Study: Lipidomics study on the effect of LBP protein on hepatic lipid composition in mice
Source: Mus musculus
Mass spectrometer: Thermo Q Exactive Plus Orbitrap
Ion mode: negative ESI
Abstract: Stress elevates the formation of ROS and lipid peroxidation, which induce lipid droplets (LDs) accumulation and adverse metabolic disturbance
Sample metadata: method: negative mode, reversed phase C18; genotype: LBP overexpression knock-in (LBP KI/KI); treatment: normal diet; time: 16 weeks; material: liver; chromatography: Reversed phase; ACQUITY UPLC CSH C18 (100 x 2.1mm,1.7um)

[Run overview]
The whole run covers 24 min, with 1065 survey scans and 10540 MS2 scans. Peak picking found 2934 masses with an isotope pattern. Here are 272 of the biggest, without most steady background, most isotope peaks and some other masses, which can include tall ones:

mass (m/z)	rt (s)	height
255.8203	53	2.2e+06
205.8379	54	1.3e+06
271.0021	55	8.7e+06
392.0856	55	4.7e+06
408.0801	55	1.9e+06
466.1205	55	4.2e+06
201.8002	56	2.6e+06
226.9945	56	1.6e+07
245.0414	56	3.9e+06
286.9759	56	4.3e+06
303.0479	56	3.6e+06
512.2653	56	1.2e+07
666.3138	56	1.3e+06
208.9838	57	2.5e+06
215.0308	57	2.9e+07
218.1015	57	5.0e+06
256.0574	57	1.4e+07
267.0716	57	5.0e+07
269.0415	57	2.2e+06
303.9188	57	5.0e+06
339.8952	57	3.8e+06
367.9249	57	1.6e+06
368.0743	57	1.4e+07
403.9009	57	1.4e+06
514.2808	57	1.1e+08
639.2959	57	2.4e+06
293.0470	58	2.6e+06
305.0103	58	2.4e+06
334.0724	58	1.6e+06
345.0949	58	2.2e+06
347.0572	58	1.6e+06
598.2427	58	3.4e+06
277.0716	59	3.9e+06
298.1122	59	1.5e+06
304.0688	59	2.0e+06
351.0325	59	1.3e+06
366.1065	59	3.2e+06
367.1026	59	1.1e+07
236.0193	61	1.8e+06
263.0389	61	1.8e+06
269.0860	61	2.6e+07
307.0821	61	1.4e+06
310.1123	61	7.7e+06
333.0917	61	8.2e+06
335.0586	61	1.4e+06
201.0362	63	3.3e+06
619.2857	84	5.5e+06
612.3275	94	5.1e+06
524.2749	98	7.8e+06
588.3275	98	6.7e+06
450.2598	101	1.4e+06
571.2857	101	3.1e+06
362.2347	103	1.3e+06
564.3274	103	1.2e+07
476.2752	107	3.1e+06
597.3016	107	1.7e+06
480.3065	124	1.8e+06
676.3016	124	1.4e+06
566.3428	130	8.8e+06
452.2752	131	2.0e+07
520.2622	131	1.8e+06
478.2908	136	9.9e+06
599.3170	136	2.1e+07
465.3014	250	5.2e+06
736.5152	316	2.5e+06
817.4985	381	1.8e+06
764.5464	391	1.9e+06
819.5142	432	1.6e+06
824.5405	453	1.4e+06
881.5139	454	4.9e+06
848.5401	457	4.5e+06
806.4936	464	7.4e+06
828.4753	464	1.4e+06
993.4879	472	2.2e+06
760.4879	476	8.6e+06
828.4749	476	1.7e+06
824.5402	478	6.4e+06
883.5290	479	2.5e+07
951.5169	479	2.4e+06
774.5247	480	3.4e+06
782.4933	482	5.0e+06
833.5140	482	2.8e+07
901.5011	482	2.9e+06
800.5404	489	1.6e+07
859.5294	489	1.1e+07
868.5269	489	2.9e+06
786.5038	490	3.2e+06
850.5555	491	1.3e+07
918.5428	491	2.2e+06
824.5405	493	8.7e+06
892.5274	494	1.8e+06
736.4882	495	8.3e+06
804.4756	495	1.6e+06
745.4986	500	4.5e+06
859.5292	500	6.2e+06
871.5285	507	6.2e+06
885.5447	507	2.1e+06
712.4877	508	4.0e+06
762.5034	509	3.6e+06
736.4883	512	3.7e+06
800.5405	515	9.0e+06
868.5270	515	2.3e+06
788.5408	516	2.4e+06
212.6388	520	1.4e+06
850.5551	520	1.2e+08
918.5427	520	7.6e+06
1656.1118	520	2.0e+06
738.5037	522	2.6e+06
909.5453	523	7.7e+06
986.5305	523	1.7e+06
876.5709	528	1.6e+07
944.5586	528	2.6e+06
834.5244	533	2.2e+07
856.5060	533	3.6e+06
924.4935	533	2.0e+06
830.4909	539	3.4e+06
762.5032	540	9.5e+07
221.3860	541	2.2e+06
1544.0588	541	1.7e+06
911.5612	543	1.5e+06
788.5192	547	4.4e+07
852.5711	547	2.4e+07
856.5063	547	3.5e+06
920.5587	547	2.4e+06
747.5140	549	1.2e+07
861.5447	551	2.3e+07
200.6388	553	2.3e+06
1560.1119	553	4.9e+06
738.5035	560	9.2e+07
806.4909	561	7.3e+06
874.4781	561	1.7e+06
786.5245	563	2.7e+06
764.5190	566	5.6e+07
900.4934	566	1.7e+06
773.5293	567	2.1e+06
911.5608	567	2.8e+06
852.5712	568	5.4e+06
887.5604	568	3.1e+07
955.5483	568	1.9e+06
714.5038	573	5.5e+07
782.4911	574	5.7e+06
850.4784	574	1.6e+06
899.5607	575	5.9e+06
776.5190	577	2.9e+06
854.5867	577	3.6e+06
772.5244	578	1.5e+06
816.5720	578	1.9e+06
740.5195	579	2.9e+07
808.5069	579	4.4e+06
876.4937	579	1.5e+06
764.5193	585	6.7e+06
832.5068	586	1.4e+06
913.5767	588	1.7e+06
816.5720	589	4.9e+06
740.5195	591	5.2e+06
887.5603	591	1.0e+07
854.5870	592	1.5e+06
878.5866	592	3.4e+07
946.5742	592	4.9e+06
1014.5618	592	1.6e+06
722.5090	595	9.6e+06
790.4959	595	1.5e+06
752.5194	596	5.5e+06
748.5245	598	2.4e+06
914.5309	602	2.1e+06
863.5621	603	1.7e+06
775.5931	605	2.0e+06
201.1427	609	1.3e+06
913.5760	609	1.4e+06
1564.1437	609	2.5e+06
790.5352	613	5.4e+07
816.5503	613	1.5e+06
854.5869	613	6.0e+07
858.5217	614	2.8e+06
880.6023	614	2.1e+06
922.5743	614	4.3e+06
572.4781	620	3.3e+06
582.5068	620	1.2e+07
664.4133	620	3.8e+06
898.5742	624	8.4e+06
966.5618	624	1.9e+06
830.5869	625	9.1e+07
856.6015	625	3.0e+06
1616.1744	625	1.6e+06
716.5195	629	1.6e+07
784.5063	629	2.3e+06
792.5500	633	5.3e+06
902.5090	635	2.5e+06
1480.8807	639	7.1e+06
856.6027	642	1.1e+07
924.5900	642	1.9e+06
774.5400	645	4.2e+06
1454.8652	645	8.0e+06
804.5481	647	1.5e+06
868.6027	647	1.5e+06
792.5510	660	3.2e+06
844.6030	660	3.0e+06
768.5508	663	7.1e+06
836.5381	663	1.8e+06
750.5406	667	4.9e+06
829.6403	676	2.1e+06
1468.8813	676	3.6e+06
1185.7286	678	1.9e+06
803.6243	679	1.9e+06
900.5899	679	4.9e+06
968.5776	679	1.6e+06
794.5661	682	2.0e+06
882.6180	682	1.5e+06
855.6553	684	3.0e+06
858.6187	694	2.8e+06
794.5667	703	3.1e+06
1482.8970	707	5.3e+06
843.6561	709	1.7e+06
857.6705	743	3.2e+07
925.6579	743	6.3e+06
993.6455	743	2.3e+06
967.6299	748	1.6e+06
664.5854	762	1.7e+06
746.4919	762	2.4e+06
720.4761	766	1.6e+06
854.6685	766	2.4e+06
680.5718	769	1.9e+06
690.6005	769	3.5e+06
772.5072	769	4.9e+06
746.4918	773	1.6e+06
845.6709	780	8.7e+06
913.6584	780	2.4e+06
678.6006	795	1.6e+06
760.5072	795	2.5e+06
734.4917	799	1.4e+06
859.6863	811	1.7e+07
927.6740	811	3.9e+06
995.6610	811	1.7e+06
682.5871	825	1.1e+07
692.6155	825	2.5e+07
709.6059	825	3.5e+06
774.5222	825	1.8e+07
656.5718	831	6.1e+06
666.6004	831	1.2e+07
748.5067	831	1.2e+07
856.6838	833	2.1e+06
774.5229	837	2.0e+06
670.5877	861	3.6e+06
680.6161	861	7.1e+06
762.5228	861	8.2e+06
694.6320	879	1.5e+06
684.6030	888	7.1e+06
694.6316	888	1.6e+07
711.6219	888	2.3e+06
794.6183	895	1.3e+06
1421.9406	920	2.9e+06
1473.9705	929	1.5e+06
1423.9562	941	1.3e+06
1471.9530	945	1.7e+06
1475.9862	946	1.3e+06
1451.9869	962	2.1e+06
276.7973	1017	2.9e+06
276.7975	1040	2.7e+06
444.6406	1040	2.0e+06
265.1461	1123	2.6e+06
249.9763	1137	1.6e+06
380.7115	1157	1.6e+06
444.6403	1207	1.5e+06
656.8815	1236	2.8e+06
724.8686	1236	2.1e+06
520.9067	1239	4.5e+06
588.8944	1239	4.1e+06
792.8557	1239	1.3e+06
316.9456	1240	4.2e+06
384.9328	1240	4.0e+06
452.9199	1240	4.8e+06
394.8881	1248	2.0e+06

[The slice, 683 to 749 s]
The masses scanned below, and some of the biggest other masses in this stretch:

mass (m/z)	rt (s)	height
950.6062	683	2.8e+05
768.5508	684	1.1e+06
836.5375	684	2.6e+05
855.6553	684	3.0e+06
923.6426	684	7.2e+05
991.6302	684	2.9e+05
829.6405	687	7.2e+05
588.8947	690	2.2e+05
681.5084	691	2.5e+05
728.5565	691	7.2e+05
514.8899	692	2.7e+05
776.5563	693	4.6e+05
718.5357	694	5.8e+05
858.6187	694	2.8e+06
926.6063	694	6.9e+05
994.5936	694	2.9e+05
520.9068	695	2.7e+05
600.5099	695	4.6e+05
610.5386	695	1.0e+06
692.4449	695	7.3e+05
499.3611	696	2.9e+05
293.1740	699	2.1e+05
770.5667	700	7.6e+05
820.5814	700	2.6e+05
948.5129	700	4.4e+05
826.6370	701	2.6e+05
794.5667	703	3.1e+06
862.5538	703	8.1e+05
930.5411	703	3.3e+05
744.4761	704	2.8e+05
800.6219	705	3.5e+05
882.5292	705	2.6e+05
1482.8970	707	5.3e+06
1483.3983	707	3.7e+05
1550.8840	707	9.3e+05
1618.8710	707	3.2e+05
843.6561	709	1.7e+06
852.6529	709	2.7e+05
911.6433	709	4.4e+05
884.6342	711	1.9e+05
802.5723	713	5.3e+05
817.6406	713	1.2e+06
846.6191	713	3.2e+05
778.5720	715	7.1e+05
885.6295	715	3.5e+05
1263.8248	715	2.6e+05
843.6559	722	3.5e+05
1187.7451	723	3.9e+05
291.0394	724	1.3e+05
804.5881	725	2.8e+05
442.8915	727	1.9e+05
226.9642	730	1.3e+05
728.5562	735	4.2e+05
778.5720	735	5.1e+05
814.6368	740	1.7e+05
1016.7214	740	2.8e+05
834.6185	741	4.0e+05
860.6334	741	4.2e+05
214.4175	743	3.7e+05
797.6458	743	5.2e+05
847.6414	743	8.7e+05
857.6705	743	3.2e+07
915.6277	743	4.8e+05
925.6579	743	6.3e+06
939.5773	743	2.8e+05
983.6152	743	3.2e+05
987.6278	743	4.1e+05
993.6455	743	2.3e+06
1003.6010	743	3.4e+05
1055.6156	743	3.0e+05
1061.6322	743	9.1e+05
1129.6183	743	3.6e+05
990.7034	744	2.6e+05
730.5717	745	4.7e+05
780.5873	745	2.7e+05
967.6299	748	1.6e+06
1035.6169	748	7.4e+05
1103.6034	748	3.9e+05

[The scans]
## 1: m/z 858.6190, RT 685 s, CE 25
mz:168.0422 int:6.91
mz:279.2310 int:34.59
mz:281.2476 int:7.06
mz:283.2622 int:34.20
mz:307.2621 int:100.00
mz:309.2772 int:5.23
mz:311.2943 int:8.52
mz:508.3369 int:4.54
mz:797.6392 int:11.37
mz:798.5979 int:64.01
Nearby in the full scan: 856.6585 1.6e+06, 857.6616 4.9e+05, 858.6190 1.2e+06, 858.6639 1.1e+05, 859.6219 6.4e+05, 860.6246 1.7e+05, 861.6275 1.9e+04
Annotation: Lipid: PC 18:0_20:2 (C46H88NO8P, [M+HCOO]-).
Assigned peaks: 798.5979 = C45H85NO8P- (C2H4O2 lost); 508.3369 = C25H51NO7P-; 311.2943 = C20H39O2-; 309.2772 = C20H37O2-; 307.2621 = C20H35O2-; 283.2622 = C18H35O2-; 279.2310 = C18H31O2-; 168.0422 = C4H11NO4P-

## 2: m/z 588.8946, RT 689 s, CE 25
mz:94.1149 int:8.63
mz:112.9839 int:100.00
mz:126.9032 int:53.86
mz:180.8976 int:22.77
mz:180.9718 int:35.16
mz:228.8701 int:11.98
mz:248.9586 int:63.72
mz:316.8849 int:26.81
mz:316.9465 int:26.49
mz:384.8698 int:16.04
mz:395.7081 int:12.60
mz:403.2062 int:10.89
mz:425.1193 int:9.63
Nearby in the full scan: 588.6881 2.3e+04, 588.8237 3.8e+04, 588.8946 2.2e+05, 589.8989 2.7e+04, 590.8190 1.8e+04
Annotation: Reads as inorganic or metal-containing ion. Confidence 0.80.

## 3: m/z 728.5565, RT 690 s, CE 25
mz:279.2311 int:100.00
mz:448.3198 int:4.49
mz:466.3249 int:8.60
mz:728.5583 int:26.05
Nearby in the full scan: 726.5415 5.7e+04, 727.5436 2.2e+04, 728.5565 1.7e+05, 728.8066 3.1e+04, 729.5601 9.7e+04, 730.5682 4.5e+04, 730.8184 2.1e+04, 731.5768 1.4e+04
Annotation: C41H79NO7P-; most likely C41H80NO7P as [M-H]-. No structure assigned. Confidence 1.00. Class: Glycerophospholipids.
Assigned peaks: 728.5583 = precursor; 279.2311 = C18H31O2-

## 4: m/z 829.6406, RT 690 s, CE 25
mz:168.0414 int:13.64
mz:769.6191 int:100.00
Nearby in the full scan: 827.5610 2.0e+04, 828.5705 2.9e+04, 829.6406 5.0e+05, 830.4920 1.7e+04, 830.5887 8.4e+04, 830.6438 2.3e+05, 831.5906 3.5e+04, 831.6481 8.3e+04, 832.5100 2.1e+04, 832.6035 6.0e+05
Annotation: Lipid: SM 40:2;O2 (C45H89N2O6P, [M+HCOO]-). Sum composition; the individual chains are not resolved.
Assigned peaks: 769.6191 = C44H86N2O6P- (C2H4O2 lost); 168.0414 = C4H11NO4P-

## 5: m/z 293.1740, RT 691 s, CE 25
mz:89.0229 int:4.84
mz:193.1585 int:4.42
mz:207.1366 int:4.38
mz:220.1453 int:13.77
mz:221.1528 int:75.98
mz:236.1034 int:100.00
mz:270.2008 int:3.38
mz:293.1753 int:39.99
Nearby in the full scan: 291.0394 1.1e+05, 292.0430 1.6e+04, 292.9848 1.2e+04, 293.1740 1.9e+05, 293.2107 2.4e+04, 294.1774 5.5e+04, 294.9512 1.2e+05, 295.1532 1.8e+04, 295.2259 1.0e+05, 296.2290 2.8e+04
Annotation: Ion formula C17H25O4-; adduct and structure open. Confidence 1.00.
Assigned peaks: 293.1753 = precursor; 236.1034 = C13H16O4-•; 221.1528 = C14H21O2- (C3H4O2 lost); 220.1453 = C14H20O2-•; 207.1366 = C13H19O2- (C4H6O2 lost); 193.1585 = C13H21O-; 89.0229 = C3H5O3-

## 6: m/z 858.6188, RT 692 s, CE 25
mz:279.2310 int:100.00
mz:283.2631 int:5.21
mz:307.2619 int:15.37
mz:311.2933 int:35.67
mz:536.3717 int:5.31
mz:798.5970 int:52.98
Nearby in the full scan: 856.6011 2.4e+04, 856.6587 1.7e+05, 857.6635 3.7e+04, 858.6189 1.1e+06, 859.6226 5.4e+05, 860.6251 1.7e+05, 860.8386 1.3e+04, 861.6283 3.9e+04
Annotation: Fragments are those of a phosphatidylcholine. Mass fits PC 18:2_20:0, C46H88NO8P, as [M+HCOO]-.
Assigned peaks: 798.5970 = C45H85NO8P- (C2H4O2 lost); 311.2933 = C20H39O2-; 307.2619 = C20H35O2-; 283.2631 = C18H35O2-; 279.2310 = C18H31O2-

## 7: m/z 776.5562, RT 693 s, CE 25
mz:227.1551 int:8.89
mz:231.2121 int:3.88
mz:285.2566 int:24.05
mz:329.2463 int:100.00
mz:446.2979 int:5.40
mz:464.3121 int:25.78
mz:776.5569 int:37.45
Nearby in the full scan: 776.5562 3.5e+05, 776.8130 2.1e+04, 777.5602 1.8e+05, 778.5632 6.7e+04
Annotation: C45H79NO7P-; most likely C45H80NO7P as [M-H]-. No structure assigned. Confidence 0.98. Class: Glycerophospholipids.
Assigned peaks: 776.5569 = precursor; 464.3121 = C23H47NO6P-; 329.2463 = C22H33O2-; 285.2566 = C21H33-

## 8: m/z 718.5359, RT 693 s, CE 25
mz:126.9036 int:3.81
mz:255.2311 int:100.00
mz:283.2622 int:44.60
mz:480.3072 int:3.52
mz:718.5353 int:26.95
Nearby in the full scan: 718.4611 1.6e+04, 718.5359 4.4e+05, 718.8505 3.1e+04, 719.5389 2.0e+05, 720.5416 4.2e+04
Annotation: Level 3: PE 16:0_18:0 | C39H78NO8P | [M-H]-.
Assigned peaks: 718.5353 = precursor; 283.2622 = C18H35O2-; 255.2311 = C16H31O2-

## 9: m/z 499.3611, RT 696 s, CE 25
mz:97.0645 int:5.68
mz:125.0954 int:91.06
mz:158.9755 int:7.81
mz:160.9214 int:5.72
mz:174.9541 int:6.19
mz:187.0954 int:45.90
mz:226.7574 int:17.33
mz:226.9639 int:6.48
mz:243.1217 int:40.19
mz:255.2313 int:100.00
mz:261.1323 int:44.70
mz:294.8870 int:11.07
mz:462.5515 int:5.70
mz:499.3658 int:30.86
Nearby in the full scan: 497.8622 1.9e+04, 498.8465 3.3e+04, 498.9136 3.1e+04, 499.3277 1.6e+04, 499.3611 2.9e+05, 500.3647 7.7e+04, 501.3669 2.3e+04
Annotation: Ion formula C28H51O7-; adduct and structure open. Confidence 1.00. Class: Glycerolipids.
Assigned peaks: 499.3658 = precursor; 261.1323 = C12H21O6-; 255.2313 = C16H31O2-; 243.1217 = C12H19O5-; 187.0954 = C9H15O4-; 125.0954 = C8H13O-; 97.0645 = C6H9O-

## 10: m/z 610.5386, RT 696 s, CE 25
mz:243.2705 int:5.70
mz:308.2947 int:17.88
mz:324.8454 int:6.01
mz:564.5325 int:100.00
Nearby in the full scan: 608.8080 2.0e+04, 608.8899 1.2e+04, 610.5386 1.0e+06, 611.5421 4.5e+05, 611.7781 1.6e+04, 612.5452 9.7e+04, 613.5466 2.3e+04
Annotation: Ion formula C37H72NO5-; adduct and structure open. Confidence 0.99. Class: Sphingolipids.
Assigned peaks: 564.5325 = C36H70NO3- (CH2O2 lost); 308.2947 = C20H38NO-

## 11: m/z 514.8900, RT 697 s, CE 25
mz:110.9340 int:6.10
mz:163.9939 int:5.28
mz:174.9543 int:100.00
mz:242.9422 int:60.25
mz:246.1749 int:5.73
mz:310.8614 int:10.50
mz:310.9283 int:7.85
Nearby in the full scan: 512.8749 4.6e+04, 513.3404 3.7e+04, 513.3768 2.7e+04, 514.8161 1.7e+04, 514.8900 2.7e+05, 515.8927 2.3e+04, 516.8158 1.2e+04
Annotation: Reads as inorganic or metal-containing ion. Confidence 0.80.

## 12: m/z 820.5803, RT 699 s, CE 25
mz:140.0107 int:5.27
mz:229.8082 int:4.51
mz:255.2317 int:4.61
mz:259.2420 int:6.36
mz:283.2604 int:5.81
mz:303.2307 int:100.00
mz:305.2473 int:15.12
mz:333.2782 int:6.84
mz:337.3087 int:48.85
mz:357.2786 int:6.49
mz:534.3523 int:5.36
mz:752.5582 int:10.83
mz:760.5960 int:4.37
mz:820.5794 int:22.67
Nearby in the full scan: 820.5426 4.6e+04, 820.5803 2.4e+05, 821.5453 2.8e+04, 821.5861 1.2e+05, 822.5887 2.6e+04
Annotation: [M-H]- of PE 20:4_22:1, C47H84NO8P (rule-based lipid annotation).
Assigned peaks: 820.5794 = precursor; 534.3523 = C27H53NO7P-; 337.3087 = C22H41O2-; 333.2782 = C22H37O2-; 305.2473 = C20H33O2-; 303.2307 = C20H31O2-; 259.2420 = C19H31-; 255.2317 = C16H31O2-; 140.0107 = C2H7NO4P-

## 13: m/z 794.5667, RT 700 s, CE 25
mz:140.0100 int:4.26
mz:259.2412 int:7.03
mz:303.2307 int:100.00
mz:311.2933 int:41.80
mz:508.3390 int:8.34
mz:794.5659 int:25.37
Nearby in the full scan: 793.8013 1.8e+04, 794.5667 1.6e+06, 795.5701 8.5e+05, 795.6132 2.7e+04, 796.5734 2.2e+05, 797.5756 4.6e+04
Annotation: Level 3: PE 20:0_20:4 | C45H82NO8P | [M-H]-.
Assigned peaks: 794.5659 = precursor; 311.2933 = C20H39O2-; 303.2307 = C20H31O2-; 259.2412 = C19H31-; 140.0100 = C2H7NO4P-

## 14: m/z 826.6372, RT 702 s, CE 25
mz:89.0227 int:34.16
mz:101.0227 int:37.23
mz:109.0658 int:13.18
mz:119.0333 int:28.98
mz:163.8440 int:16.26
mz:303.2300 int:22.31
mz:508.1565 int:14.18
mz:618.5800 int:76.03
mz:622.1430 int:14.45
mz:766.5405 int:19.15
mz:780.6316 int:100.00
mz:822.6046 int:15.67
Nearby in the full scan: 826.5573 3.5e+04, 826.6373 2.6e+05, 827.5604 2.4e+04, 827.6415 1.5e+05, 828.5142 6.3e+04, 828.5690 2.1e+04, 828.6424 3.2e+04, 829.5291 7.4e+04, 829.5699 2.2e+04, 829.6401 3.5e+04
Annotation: Ion formula C47H88NO10-; adduct and structure open. Confidence 0.97.
Assigned peaks: 780.6316 = C46H86NO8- (CH2O2 lost); 618.5800 = C40H76NO3-; 303.2300 = C20H31O2-; 119.0333 = C4H7O4-; 109.0658 = C7H9O-; 101.0227 = C4H5O3-

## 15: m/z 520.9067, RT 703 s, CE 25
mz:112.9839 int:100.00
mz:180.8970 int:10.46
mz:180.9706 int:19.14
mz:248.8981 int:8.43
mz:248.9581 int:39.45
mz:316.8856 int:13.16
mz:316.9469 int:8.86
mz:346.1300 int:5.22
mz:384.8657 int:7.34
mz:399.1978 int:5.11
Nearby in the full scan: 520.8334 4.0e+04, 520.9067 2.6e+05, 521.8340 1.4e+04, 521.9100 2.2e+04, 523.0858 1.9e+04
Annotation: Reads as inorganic or metal-containing ion. Confidence 0.80.

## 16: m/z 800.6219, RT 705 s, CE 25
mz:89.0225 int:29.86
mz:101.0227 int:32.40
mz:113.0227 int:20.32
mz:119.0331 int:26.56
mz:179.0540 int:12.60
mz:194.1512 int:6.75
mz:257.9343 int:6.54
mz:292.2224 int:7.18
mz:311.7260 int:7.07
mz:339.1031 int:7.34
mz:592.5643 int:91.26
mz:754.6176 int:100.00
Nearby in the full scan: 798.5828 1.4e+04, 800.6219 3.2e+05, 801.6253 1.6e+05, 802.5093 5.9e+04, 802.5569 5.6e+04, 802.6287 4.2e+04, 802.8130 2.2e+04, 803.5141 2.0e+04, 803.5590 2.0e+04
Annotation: Ion formula C45H86NO10-; adduct and structure open. Confidence 0.99.
Assigned peaks: 592.5643 = C38H74NO3-; 179.0540 = C6H11O6-; 119.0331 = C4H7O4-; 113.0227 = C5H5O3-; 101.0227 = C4H5O3-

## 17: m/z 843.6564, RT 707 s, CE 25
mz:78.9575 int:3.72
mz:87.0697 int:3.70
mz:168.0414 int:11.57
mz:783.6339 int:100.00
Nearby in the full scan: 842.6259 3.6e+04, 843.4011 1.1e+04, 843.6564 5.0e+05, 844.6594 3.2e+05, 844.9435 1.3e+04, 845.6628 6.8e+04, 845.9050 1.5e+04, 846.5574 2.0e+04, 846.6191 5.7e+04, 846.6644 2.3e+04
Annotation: [M+HCOO]- of SM 41:2;O2, C46H91N2O6P (rule-based lipid annotation).
Assigned peaks: 783.6339 = C45H88N2O6P- (C2H4O2 lost); 168.0414 = C4H11NO4P-

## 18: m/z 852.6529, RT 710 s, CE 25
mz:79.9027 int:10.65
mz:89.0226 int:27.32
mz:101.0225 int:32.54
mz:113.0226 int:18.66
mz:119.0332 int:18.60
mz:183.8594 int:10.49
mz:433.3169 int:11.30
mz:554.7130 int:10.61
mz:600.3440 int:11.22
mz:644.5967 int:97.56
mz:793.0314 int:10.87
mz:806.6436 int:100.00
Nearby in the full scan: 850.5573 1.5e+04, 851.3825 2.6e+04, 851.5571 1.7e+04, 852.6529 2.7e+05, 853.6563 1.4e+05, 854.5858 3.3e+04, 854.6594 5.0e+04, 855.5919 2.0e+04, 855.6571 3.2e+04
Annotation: C49H90NO10-; most likely C48H89NO8 as [M+HCOO]-. No structure assigned.

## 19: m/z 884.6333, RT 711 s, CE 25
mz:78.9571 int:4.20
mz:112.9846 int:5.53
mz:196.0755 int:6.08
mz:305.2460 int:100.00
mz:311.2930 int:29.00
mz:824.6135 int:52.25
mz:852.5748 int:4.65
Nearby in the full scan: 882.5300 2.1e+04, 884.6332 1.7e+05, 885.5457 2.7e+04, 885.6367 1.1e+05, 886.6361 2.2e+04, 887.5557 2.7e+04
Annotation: [M+HCOO]- of PC 20:0_20:3, C48H90NO8P (rule-based lipid annotation).
Assigned peaks: 824.6135 = C47H87NO8P- (C2H4O2 lost); 311.2930 = C20H39O2-; 305.2460 = C20H33O2-; 196.0755 = C13H10NO-

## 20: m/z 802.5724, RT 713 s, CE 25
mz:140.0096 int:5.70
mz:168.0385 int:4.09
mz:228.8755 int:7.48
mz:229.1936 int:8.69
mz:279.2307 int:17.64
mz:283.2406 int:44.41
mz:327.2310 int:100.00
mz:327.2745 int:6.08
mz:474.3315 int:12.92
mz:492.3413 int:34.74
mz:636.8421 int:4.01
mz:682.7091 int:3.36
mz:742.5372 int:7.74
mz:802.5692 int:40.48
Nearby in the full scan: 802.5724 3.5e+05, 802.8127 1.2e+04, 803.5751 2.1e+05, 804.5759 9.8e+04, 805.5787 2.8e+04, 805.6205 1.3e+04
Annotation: C47H81NO7P-; most likely C47H82NO7P as [M-H]-. No structure assigned. Confidence 0.97. Class: Glycerophospholipids.
Assigned peaks: 802.5692 = precursor; 492.3413 = C25H51NO6P-; 474.3315 = C25H49NO5P-; 327.2310 = C22H31O2-; 283.2406 = C21H31-; 279.2307 = C18H31O2-; 229.1936 = C17H25-

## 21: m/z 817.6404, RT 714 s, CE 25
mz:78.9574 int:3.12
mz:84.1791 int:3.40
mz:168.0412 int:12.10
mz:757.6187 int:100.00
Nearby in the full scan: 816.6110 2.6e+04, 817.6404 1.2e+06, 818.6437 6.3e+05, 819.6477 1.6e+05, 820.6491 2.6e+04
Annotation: [M+HCOO]- of SM 39:1;O2, C44H89N2O6P. Confidence 0.99.
Assigned peaks: 757.6187 = C43H86N2O6P- (C2H4O2 lost); 168.0412 = C4H11NO4P-

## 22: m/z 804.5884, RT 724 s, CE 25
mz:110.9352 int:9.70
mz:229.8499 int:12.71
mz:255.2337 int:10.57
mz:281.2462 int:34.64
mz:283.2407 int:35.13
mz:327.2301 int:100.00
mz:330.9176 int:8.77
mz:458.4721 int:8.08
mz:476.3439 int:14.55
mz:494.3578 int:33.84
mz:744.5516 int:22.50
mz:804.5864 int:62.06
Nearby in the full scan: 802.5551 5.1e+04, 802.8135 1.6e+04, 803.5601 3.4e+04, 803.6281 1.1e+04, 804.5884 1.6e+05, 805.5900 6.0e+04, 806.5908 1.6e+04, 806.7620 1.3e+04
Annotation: [M-H]- of PE O-42:6, C47H84NO7P. Confidence 0.91.
Assigned peaks: 804.5864 = precursor; 494.3578 = C25H53NO6P-; 327.2301 = C22H31O2-; 283.2407 = C21H31-; 281.2462 = C18H33O2-

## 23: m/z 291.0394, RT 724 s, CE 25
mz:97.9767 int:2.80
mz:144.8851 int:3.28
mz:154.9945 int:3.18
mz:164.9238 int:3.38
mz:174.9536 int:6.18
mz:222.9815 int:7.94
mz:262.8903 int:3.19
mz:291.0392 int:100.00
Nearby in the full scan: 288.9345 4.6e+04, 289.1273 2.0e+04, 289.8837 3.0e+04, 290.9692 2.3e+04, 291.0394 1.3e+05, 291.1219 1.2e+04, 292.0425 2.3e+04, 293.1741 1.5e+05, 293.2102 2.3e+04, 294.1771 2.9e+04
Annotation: Reads as inorganic or metal-containing ion. Confidence 0.80.

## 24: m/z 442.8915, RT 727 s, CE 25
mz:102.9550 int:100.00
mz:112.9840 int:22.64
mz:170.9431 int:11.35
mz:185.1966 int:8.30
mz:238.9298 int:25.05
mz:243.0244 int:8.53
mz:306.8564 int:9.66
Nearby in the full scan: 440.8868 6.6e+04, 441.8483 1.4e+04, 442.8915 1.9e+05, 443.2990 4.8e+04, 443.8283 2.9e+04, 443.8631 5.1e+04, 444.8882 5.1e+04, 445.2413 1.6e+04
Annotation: Reads as inorganic or metal-containing ion. Confidence 0.80.

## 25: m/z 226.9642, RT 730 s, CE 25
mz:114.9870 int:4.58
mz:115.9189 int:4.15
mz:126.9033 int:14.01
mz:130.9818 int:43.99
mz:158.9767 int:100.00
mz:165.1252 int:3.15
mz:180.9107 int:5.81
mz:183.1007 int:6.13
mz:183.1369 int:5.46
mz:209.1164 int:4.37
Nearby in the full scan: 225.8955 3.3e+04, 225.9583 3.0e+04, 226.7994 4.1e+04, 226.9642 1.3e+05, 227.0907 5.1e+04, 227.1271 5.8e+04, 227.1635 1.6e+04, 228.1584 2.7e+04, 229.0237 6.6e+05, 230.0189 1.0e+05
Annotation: Reads as inorganic or metal-containing ion. Confidence 0.80. The spectrum may be mixed.

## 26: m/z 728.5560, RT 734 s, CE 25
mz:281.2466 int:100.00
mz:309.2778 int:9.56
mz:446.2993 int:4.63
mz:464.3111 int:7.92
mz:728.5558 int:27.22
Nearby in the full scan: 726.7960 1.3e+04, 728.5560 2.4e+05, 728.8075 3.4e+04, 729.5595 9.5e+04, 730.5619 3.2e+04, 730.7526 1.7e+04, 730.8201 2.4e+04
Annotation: C41H79NO7P-; most likely C41H80NO7P as [M-H]-. No structure assigned. Confidence 0.99. Class: Glycerophospholipids.
Assigned peaks: 728.5558 = precursor; 464.3111 = C23H47NO6P-; 446.2993 = C23H45NO5P-; 309.2778 = C20H37O2-; 281.2466 = C18H33O2-

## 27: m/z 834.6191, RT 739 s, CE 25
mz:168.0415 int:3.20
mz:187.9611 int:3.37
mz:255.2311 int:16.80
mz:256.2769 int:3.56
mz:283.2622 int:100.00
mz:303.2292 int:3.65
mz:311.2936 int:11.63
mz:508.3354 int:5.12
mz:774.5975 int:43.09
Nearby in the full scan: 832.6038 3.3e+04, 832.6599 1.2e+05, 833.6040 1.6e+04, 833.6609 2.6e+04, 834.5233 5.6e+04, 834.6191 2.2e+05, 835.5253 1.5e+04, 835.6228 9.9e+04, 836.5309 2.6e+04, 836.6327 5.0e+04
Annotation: Lipid: PC 18:0_18:0 (C44H88NO8P, [M+HCOO]-).
Assigned peaks: 774.5975 = C43H85NO8P- (C2H4O2 lost); 508.3354 = C25H51NO7P-; 311.2936 = C20H39O2-; 283.2622 = C18H35O2-; 255.2311 = C16H31O2-

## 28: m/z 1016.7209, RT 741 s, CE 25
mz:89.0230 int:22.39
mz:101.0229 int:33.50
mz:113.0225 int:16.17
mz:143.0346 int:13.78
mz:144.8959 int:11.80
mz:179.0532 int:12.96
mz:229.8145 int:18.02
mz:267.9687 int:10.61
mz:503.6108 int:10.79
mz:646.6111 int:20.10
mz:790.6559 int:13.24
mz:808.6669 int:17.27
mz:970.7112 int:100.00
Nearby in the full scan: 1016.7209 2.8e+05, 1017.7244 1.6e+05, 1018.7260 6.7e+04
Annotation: Tentatively the lipid Hex2Cer 42:2;O2 (C54H101NO13, [M+HCOO]-). Confidence 0.62.
Assigned peaks: 970.7112 = C54H100NO13- (CH2O2 lost); 646.6111 = C42H80NO3-; 143.0346 = C6H7O4-; 101.0229 = C4H5O3-; 89.0230 = C3H5O3-

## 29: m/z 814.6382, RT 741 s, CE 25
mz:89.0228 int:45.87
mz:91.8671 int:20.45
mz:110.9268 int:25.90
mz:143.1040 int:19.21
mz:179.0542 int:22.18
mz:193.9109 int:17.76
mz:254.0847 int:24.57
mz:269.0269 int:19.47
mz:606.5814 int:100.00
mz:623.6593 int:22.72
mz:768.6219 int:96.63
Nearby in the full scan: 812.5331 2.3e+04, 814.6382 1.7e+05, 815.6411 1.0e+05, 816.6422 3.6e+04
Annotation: Ion formula probably C46H88NO10-.

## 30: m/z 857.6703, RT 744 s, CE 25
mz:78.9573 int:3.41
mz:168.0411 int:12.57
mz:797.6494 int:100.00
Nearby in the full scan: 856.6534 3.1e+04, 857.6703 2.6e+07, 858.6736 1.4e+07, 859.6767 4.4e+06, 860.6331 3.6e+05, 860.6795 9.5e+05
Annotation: [M+HCOO]- of SM 42:2;O2, C47H93N2O6P. Confidence 1.00.
Assigned peaks: 797.6494 = C46H90N2O6P- (C2H4O2 lost); 168.0411 = C4H11NO4P-

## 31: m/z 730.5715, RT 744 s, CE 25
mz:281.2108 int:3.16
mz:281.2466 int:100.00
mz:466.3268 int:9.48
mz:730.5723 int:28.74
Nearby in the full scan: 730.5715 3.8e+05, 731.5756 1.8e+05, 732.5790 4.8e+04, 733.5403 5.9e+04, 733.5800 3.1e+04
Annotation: C41H81NO7P-; most likely C41H82NO7P as [M-H]-. No structure assigned. Confidence 0.99. Class: Glycerophospholipids.
Assigned peaks: 730.5723 = precursor; 466.3268 = C23H49NO6P-; 281.2466 = C18H33O2-

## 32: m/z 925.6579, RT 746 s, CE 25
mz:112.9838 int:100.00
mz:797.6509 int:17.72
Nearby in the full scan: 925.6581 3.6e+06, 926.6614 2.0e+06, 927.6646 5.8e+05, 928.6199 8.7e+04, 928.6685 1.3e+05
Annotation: Elutes with scan 30, and the two masses fit one molecule, C47H93N2O6P, as [M+HCOO]- there and [M+HCOO+HCOONa]- here. So this ion is probably C49H95N2NaO10P-.
Assigned peaks: 797.6509 = C46H90N2O6P-; 112.9838 = C2H2NaO4-

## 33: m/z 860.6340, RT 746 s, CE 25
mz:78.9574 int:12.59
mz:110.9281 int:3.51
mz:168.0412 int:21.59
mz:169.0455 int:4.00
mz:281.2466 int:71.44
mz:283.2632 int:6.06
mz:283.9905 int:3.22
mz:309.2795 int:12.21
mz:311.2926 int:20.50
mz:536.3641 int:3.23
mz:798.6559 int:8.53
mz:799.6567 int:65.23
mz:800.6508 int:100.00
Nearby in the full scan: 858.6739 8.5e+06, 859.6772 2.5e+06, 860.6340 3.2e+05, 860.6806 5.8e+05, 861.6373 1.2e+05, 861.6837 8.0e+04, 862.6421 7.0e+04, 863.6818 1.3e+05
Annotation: [M+HCOO]- of PC 38:1, C46H90NO8P. Confidence 0.96.
Assigned peaks: 311.2926 = C20H39O2-; 281.2466 = C18H33O2-; 168.0412 = C4H11NO4P-

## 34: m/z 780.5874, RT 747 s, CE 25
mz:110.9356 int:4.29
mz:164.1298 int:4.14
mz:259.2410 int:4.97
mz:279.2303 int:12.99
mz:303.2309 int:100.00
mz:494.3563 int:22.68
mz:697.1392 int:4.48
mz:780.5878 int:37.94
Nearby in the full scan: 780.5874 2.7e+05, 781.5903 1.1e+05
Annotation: C45H83NO7P-; most likely C45H84NO7P as [M-H]-. No structure assigned. Confidence 0.98. Class: Glycerophospholipids.
Assigned peaks: 780.5878 = precursor; 494.3563 = C25H53NO6P-; 303.2309 = C20H31O2-; 279.2303 = C18H31O2-; 259.2410 = C19H31-

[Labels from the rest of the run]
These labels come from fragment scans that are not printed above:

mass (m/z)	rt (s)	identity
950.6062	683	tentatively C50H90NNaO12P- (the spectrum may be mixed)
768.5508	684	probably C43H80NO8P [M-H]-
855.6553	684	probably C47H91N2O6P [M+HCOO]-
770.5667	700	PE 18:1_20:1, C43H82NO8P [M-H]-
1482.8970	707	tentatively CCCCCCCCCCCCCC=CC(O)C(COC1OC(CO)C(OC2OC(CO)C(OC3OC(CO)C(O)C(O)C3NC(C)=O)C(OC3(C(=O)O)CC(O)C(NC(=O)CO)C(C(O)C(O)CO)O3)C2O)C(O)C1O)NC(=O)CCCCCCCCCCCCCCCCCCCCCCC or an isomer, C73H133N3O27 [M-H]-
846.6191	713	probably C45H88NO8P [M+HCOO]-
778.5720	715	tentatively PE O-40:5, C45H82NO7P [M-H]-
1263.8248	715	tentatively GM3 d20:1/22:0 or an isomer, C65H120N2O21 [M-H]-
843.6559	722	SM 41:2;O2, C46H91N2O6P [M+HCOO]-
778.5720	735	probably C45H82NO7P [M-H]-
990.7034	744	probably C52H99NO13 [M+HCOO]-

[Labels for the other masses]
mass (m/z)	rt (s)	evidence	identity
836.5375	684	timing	probably [M-H+HCOONa]- of the molecule that gives 768.5508 (C43H80NO8P)
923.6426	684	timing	probably [M+HCOO+HCOONa]- of the molecule that gives 855.6553 (C47H91N2O6P)
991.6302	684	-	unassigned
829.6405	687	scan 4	SM 40:2;O2, C45H89N2O6P [M+HCOO]-
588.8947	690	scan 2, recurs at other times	probably an inorganic or metal-containing ion (perhaps background, or a peak's tail)
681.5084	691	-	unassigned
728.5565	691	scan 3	probably C41H80NO7P [M-H]-
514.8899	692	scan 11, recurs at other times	probably an inorganic or metal-containing ion (perhaps background, or a peak's tail)
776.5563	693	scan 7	probably C45H80NO7P [M-H]-
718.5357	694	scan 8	PE 16:0_18:0, C39H78NO8P [M-H]-
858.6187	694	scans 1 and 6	PC 18:0_20:2, C46H88NO8P [M+HCOO]-
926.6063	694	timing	probably [M+HCOO+HCOONa]- of the molecule that gives 858.6187 (PC 18:0_20:2)
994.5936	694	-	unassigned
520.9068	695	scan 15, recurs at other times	probably an inorganic or metal-containing ion (perhaps background, or a peak's tail)
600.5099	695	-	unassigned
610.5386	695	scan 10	C37H72NO5-
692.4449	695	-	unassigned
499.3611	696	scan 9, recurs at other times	C28H51O7- (perhaps background, or a peak's tail)
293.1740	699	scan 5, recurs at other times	C17H25O4- (perhaps background, or a peak's tail)
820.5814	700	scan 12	PE 20:4_22:1, C47H84NO8P [M-H]-
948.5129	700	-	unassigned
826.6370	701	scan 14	C47H88NO10-
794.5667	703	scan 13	PE 20:0_20:4, C45H82NO8P [M-H]-
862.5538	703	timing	probably [M-H+HCOONa]- of the molecule that gives 794.5667 (PE 20:0_20:4)
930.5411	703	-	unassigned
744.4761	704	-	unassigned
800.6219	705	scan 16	C45H86NO10-
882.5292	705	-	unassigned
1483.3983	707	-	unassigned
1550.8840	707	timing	probably [M-H+HCOONa]- of the molecule that gives 1482.8970 (C73H133N3O27)
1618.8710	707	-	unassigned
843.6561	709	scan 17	SM 41:2;O2, C46H91N2O6P [M+HCOO]-
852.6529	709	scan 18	probably C48H89NO8 [M+HCOO]-
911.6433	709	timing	probably [M+HCOO+HCOONa]- of the molecule that gives 843.6561 (SM 41:2;O2)
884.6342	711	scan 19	PC 20:0_20:3, C48H90NO8P [M+HCOO]-
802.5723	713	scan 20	probably C47H82NO7P [M-H]-
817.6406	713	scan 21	SM 39:1;O2, C44H89N2O6P [M+HCOO]-
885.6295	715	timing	probably [M+HCOO+HCOONa]- of the molecule that gives 817.6406 (SM 39:1;O2)
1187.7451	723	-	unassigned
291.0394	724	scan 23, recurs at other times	probably an inorganic or metal-containing ion (perhaps background, or a peak's tail)
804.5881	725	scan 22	PE O-42:6, C47H84NO7P [M-H]-
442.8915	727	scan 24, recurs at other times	probably an inorganic or metal-containing ion (perhaps background, or a peak's tail)
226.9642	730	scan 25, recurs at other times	probably an inorganic or metal-containing ion (perhaps background, or a peak's tail)
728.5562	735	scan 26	probably C41H80NO7P [M-H]-
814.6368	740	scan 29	tentatively C46H88NO10-
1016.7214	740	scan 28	tentatively Hex2Cer 42:2;O2, C54H101NO13 [M+HCOO]-
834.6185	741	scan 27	PC 18:0_18:0, C44H88NO8P [M+HCOO]-
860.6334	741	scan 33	PC 38:1, C46H90NO8P [M+HCOO]-
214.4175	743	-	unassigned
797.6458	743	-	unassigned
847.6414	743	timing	probably [M+Cl]- of the molecule that gives 857.6705 (SM 42:2;O2)
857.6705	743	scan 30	SM 42:2;O2, C47H93N2O6P [M+HCOO]-
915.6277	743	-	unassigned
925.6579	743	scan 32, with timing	probably [M+HCOO+HCOONa]- of the molecule that gives 857.6705 (SM 42:2;O2)
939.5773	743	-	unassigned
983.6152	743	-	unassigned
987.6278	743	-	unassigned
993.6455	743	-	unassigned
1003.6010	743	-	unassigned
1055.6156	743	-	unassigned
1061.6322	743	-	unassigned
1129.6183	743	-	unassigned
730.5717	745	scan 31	probably C41H82NO7P [M-H]-
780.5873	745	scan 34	probably C45H84NO7P [M-H]-
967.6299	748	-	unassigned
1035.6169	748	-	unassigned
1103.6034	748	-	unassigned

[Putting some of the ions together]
- At 684 s, 2 masses probably come from one molecule, C47H91N2O6P: 855.6553 [M+HCOO]- and 923.6426 [M+HCOO+HCOONa]-.
- At 684 s, 2 masses probably come from one molecule, C43H80NO8P: 768.5508 [M-H]- and 836.5375 [M-H+HCOONa]-.
- At 694 s, 2 masses probably come from one molecule, PC 18:0_20:2 (C46H88NO8P): 858.6187 [M+HCOO]- and 926.6063 [M+HCOO+HCOONa]-.
- At 703 s, 2 masses probably come from one molecule, PE 20:0_20:4 (C45H82NO8P): 794.5667 [M-H]- and 862.5538 [M-H+HCOONa]-.
- At 707 s, 2 masses probably come from one molecule, tentatively CCCCCCCCCCCCCC=CC(O)C(COC1OC(CO)C(OC2OC(CO)C(OC3OC(CO)C(O)C(O)C3NC(C)=O)C(OC3(C(=O)O)CC(O)C(NC(=O)CO)C(C(O)C(O)CO)O3)C2O)C(O)C1O)NC(=O)CCCCCCCCCCCCCCCCCCCCCCC or an isomer (C73H133N3O27): 1482.8970 [M-H]- and 1550.8840 [M-H+HCOONa]-.
- At 709 s, 2 masses probably come from one molecule, SM 41:2;O2 (C46H91N2O6P): 843.6561 [M+HCOO]- and 911.6433 [M+HCOO+HCOONa]-.
- At 713 s, 2 masses probably come from one molecule, SM 39:1;O2 (C44H89N2O6P): 817.6406 [M+HCOO]- and 885.6295 [M+HCOO+HCOONa]-.
- At 743 s, 3 masses probably come from one molecule, SM 42:2;O2 (C47H93N2O6P): 857.6705 [M+HCOO]-, 847.6414 [M+Cl]- and 925.6579 [M+HCOO+HCOONa]-.